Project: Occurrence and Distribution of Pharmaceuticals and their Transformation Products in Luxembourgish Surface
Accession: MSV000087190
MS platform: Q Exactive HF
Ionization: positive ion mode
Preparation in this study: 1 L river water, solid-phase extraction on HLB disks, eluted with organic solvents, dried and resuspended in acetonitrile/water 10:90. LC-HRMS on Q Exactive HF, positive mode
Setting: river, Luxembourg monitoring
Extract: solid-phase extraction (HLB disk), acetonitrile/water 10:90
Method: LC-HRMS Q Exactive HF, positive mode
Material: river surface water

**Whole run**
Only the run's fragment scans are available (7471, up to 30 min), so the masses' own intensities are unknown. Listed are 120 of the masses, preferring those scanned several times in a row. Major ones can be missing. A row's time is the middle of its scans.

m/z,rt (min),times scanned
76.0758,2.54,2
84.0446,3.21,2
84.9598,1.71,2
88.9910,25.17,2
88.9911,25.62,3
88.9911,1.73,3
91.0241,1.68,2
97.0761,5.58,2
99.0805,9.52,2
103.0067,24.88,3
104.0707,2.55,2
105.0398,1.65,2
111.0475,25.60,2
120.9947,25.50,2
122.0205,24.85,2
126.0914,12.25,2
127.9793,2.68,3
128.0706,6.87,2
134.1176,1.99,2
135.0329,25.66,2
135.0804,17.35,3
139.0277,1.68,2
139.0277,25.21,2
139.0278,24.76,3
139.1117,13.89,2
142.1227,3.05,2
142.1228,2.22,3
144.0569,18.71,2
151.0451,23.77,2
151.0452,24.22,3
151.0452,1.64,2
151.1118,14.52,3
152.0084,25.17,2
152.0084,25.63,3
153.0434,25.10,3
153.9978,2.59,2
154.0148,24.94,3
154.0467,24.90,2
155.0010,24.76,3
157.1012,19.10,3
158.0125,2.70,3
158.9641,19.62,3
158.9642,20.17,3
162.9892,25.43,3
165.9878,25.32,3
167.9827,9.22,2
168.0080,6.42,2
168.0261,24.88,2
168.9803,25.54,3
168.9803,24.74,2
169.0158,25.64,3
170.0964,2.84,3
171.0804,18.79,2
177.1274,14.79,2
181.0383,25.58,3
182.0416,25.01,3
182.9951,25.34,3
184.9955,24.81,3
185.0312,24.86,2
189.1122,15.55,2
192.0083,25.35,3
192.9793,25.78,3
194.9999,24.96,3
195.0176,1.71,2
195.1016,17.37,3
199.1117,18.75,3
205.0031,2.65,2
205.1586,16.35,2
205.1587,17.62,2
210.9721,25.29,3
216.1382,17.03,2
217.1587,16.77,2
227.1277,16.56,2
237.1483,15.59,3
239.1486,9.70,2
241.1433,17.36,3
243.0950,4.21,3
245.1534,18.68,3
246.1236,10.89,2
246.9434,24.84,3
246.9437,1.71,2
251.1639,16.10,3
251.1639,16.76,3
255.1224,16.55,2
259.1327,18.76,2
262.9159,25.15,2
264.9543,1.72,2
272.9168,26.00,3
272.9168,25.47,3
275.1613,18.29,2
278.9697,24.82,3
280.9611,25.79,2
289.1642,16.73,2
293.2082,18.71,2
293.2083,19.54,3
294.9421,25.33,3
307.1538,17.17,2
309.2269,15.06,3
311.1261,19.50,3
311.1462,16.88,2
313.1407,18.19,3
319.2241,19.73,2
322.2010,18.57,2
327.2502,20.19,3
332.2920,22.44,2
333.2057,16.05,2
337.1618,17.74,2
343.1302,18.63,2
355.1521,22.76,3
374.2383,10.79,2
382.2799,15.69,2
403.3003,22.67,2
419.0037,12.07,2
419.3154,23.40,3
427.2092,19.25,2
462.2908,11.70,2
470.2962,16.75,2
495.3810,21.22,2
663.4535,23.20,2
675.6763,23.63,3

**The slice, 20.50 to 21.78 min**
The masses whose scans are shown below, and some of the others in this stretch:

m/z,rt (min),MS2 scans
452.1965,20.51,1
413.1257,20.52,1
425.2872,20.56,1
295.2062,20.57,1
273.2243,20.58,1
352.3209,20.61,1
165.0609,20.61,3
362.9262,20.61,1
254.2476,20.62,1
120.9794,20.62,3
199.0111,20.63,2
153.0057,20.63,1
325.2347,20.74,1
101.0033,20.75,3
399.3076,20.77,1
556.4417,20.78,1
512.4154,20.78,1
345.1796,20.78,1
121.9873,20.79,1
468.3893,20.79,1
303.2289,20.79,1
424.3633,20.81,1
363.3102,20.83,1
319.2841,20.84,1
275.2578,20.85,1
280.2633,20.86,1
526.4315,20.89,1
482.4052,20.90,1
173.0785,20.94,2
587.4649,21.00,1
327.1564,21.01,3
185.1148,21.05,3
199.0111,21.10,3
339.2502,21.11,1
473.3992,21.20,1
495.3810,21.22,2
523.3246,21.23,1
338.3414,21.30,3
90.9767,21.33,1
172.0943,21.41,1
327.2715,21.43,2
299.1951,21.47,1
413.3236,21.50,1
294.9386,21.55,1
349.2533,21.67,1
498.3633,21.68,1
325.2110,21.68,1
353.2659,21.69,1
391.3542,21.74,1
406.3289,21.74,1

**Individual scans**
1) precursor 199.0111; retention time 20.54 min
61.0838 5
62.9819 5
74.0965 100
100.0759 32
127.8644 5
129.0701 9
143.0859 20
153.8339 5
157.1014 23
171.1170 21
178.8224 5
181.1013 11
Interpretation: Likely nickel adduct ion: NiC4H13O5+. A better scan would help confirm this. Estimated probability 0.72.

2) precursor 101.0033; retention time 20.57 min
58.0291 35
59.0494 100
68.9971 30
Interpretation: Ion formula C2H6NaOS+; adduct and structure open. Another ion of the same compound would help confirm this.

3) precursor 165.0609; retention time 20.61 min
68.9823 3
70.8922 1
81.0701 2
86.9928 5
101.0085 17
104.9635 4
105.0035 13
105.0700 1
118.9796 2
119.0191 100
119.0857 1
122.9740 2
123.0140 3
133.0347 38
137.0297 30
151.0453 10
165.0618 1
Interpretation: Likely magnesium adduct ion: MgC4H13O5+. Estimated probability 0.94.

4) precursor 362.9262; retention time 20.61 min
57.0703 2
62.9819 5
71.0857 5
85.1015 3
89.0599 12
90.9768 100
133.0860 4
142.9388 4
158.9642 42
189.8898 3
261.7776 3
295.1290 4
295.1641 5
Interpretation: Likely salt cluster ion. Estimated probability 0.94.

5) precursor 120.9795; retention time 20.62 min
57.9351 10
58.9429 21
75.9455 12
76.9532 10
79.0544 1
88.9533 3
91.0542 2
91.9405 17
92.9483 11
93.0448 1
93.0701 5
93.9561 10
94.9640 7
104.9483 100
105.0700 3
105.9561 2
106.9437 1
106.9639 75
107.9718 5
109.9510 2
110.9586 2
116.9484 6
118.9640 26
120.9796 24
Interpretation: Likely inorganic or metal-containing ion. Estimated probability 0.80.

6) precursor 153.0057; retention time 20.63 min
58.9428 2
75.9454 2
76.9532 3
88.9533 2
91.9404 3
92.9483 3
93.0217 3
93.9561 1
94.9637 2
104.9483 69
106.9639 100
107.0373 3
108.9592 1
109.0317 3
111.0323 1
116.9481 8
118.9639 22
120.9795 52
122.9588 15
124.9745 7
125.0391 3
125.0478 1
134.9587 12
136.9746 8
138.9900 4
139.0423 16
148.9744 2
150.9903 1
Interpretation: Likely inorganic or metal-containing ion. Estimated probability 0.80.

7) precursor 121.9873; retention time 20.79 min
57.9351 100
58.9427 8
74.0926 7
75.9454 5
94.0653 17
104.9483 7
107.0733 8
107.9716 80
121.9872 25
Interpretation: Likely inorganic or metal-containing ion. Estimated probability 0.80.

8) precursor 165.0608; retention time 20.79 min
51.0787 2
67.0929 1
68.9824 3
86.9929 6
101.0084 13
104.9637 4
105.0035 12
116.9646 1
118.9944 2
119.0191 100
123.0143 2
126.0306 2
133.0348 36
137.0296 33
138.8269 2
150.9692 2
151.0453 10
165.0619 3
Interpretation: Likely magnesium adduct ion: MgC4H13O5+. Estimated probability 0.94.

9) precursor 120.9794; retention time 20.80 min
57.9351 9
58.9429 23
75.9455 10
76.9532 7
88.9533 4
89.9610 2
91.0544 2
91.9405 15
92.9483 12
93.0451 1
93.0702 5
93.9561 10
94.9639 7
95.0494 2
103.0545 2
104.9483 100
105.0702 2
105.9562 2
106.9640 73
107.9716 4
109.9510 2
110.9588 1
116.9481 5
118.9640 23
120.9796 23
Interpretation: Likely inorganic or metal-containing ion. Estimated probability 0.80.

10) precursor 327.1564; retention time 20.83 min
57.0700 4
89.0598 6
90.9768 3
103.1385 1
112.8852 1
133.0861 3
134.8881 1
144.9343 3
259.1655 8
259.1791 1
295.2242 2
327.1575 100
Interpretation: Ion C18H24NaO4+, likely [M+Na]+ of C18H24O4; structure open.

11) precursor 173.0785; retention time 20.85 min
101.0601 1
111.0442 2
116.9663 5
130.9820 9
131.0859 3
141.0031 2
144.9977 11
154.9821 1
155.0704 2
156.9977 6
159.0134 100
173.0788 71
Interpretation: Tentative composition C6H14NaO4+. Another ion of the same compound would help confirm this. Much of the strong signal is not assigned to this ion.

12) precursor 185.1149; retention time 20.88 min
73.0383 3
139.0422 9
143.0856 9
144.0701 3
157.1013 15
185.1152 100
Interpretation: Not annotated.

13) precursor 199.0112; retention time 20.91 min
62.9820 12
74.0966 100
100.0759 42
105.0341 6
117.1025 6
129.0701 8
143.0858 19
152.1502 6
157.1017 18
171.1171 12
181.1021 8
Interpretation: Likely inorganic or metal-containing ion. A better scan would help confirm this. Estimated probability 0.78.

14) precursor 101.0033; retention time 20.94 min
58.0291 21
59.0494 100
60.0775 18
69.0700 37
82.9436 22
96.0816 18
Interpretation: Tentative composition C2H6NaOS+. Another ion of the same compound would help confirm this.

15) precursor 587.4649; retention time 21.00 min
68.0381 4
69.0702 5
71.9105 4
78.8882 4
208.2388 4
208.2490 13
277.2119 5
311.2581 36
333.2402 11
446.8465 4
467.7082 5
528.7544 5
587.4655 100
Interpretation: Tentative composition C35H64NaO5+.
Peak assignments:
- 587.4655 C35H64NaO5+ precursor
- 333.2402 C19H34NaO3+
- 311.2581 C19H35O3+
- 69.0702 C5H9+

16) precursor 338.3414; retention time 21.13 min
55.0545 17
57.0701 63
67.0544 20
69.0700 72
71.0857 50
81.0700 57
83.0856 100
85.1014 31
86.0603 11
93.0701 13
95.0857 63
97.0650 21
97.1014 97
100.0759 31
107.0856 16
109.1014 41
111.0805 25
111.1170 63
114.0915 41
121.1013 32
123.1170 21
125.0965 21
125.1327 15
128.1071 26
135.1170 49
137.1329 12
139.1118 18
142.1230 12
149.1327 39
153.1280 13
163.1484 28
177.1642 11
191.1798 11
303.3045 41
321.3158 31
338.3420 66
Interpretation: FA 22:1 amide, C22H43NO, [M+H]+ (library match).
Peak assignments:
- 338.3420 C22H44NO+ precursor
- 321.3158 C22H41O+ loss of NH3
- 303.3045 C22H39+ loss of H2O + NH3
- 177.1642 C13H21+
- 163.1484 C12H19+
- 153.1280 C10H17O+
- 149.1327 C11H17+
- 142.1230 C8H16NO+
- 139.1118 C9H15O+
- 137.1329 C10H17+
- 135.1170 C10H15+
- 128.1071 C7H14NO+
- 125.1327 C9H17+
- 125.0965 C8H13O+
- 123.1170 C9H15+
- 121.1013 C9H13+
- 114.0915 C6H12NO+
- 111.1170 C8H15+
- 111.0805 C7H11O+
- 109.1014 C8H13+
- 107.0856 C8H11+
- 100.0759 C5H10NO+
- 97.1014 C7H13+
- 97.0650 C6H9O+
- 95.0857 C7H11+
- 93.0701 C7H9+
- 86.0603 C4H8NO+
- 85.1014 C6H13+
- 83.0856 C6H11+
- 81.0700 C6H9+
- 71.0857 C5H11+
- 69.0700 C5H9+
- 67.0544 C5H7+
- 57.0701 C4H9+

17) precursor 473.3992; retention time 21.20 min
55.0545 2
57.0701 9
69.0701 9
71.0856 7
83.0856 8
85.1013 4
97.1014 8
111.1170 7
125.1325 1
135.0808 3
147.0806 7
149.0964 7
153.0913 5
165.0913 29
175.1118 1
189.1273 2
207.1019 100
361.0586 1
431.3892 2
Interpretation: Level 2: alpha-TOCHOPHERYL ACETATE | C31H52O3 | [M+H]+ | C(C)(C)CCCC(C)CCCC(C)CCCC1(C)CCc2c(C)c(OC(C)=O)c(C)c(C)c2O1 Chain isomers are possible.
Peak assignments:
- 431.3892 C29H51O2+ loss of C2H2O
- 207.1019 C12H15O3+
- 189.1273 C13H17O+
- 175.1118 C12H15O+
- 165.0913 C10H13O2+
- 153.0913 C9H13O2+
- 149.0964 C10H13O+
- 147.0806 C10H11O+
- 135.0808 C9H11O+
- 125.1325 C9H17+
- 111.1170 C8H15+
- 97.1014 C7H13+
- 85.1013 C6H13+
- 83.0856 C6H11+
- 71.0856 C5H11+
- 69.0701 C5H9+
- 57.0701 C4H9+
- 55.0545 C4H7+

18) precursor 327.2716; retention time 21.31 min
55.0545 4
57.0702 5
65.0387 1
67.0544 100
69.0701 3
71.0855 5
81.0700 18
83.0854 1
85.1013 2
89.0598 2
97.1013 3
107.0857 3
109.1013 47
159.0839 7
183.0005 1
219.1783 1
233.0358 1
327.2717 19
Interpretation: Formula candidates: C20H39OS+, score 0.76. Under C20H39OS+: assigned ions: 159.0839 C8H15OS+, 109.1013 C8H13+, 81.0700 C6H9+, 71.0855 C5H11+, 67.0544 C5H7+, 57.0702 C4H9+.

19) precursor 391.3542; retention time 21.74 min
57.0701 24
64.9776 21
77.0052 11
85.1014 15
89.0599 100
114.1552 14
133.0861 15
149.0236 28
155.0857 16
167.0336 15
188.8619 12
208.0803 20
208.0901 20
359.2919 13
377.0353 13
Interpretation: By mass alone: 155.0857 C12H11+, 89.0599 C4H9O2+, 85.1014 C6H13+, 57.0701 C4H9+.

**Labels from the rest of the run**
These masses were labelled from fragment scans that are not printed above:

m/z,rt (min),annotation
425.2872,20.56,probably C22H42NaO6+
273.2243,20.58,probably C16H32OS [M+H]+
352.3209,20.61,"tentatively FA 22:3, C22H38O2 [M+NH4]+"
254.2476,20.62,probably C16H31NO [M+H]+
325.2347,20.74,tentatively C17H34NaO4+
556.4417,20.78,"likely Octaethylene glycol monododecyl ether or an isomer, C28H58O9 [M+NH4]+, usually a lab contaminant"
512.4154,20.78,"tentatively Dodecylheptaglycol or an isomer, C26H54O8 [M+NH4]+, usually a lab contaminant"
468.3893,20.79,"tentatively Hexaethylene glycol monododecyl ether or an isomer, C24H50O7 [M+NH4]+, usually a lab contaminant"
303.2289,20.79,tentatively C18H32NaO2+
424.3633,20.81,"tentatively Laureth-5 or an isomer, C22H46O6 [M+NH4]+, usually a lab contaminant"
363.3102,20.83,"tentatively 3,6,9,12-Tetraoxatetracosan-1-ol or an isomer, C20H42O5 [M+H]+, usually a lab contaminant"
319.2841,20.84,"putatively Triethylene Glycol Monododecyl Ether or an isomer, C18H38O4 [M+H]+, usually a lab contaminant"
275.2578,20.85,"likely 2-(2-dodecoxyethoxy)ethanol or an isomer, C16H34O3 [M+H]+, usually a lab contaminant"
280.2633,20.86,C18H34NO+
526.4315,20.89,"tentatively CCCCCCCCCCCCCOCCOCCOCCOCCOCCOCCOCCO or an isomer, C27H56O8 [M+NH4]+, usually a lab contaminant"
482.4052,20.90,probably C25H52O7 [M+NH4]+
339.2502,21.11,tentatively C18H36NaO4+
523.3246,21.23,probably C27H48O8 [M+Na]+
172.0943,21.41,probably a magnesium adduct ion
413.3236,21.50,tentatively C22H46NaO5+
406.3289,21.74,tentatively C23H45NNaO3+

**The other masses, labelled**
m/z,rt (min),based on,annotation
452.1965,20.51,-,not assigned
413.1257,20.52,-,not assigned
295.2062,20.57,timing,probably [M+Na]+ of the molecule that gives 273.2243 (C16H32OS)
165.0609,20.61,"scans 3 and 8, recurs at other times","probably a magnesium adduct ion (perhaps background, or a peak's tail)"
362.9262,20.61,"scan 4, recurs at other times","probably a salt cluster ion (perhaps background, or a peak's tail)"
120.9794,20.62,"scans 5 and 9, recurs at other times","probably an inorganic or metal-containing ion (perhaps background, or a peak's tail)"
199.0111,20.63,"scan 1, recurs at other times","probably a nickel adduct ion (perhaps background, or a peak's tail)"
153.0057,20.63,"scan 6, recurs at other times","probably an inorganic or metal-containing ion (perhaps background, or a peak's tail)"
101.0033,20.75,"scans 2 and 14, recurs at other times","probably C2H6NaOS+ (perhaps background, or a peak's tail)"
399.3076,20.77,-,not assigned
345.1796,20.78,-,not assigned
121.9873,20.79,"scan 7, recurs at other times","probably an inorganic or metal-containing ion (perhaps background, or a peak's tail)"
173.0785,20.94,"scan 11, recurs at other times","tentatively C6H14NaO4+ (the spectrum may be mixed) (perhaps background, or a peak's tail)"
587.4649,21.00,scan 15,tentatively C35H64NaO5+
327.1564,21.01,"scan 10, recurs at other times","probably C18H24O4 [M+Na]+ (perhaps background, or a peak's tail)"
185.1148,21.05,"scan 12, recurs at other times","not assigned (perhaps background, or a peak's tail)"
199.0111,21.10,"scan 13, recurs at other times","probably an inorganic or metal-containing ion (perhaps background, or a peak's tail)"
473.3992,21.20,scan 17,"putatively alpha-TOCHOPHERYL ACETATE or an isomer, C31H52O3 [M+H]+"
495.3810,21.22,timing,probably [M+Na]+ of the molecule that gives 473.3992 (putatively alpha-TOCHOPHERYL ACETATE or an isomer)
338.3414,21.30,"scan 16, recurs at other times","putatively FA 22:1 amide, C22H43NO [M+H]+, usually a lab contaminant (perhaps background, or a peak's tail)"
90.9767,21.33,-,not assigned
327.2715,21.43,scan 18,not assigned
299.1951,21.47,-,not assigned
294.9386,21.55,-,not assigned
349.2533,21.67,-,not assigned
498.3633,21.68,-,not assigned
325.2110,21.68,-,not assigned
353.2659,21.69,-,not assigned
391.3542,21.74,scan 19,not assigned

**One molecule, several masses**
- At 20.58 min, 2 masses probably come from one molecule, C16H32OS: 273.2243 [M+H]+ and 295.2062 [M+Na]+.
- At 21.20 min, 2 masses probably come from one molecule, putatively alpha-TOCHOPHERYL ACETATE or an isomer (C31H52O3): 473.3992 [M+H]+ and 495.3810 [M+Na]+.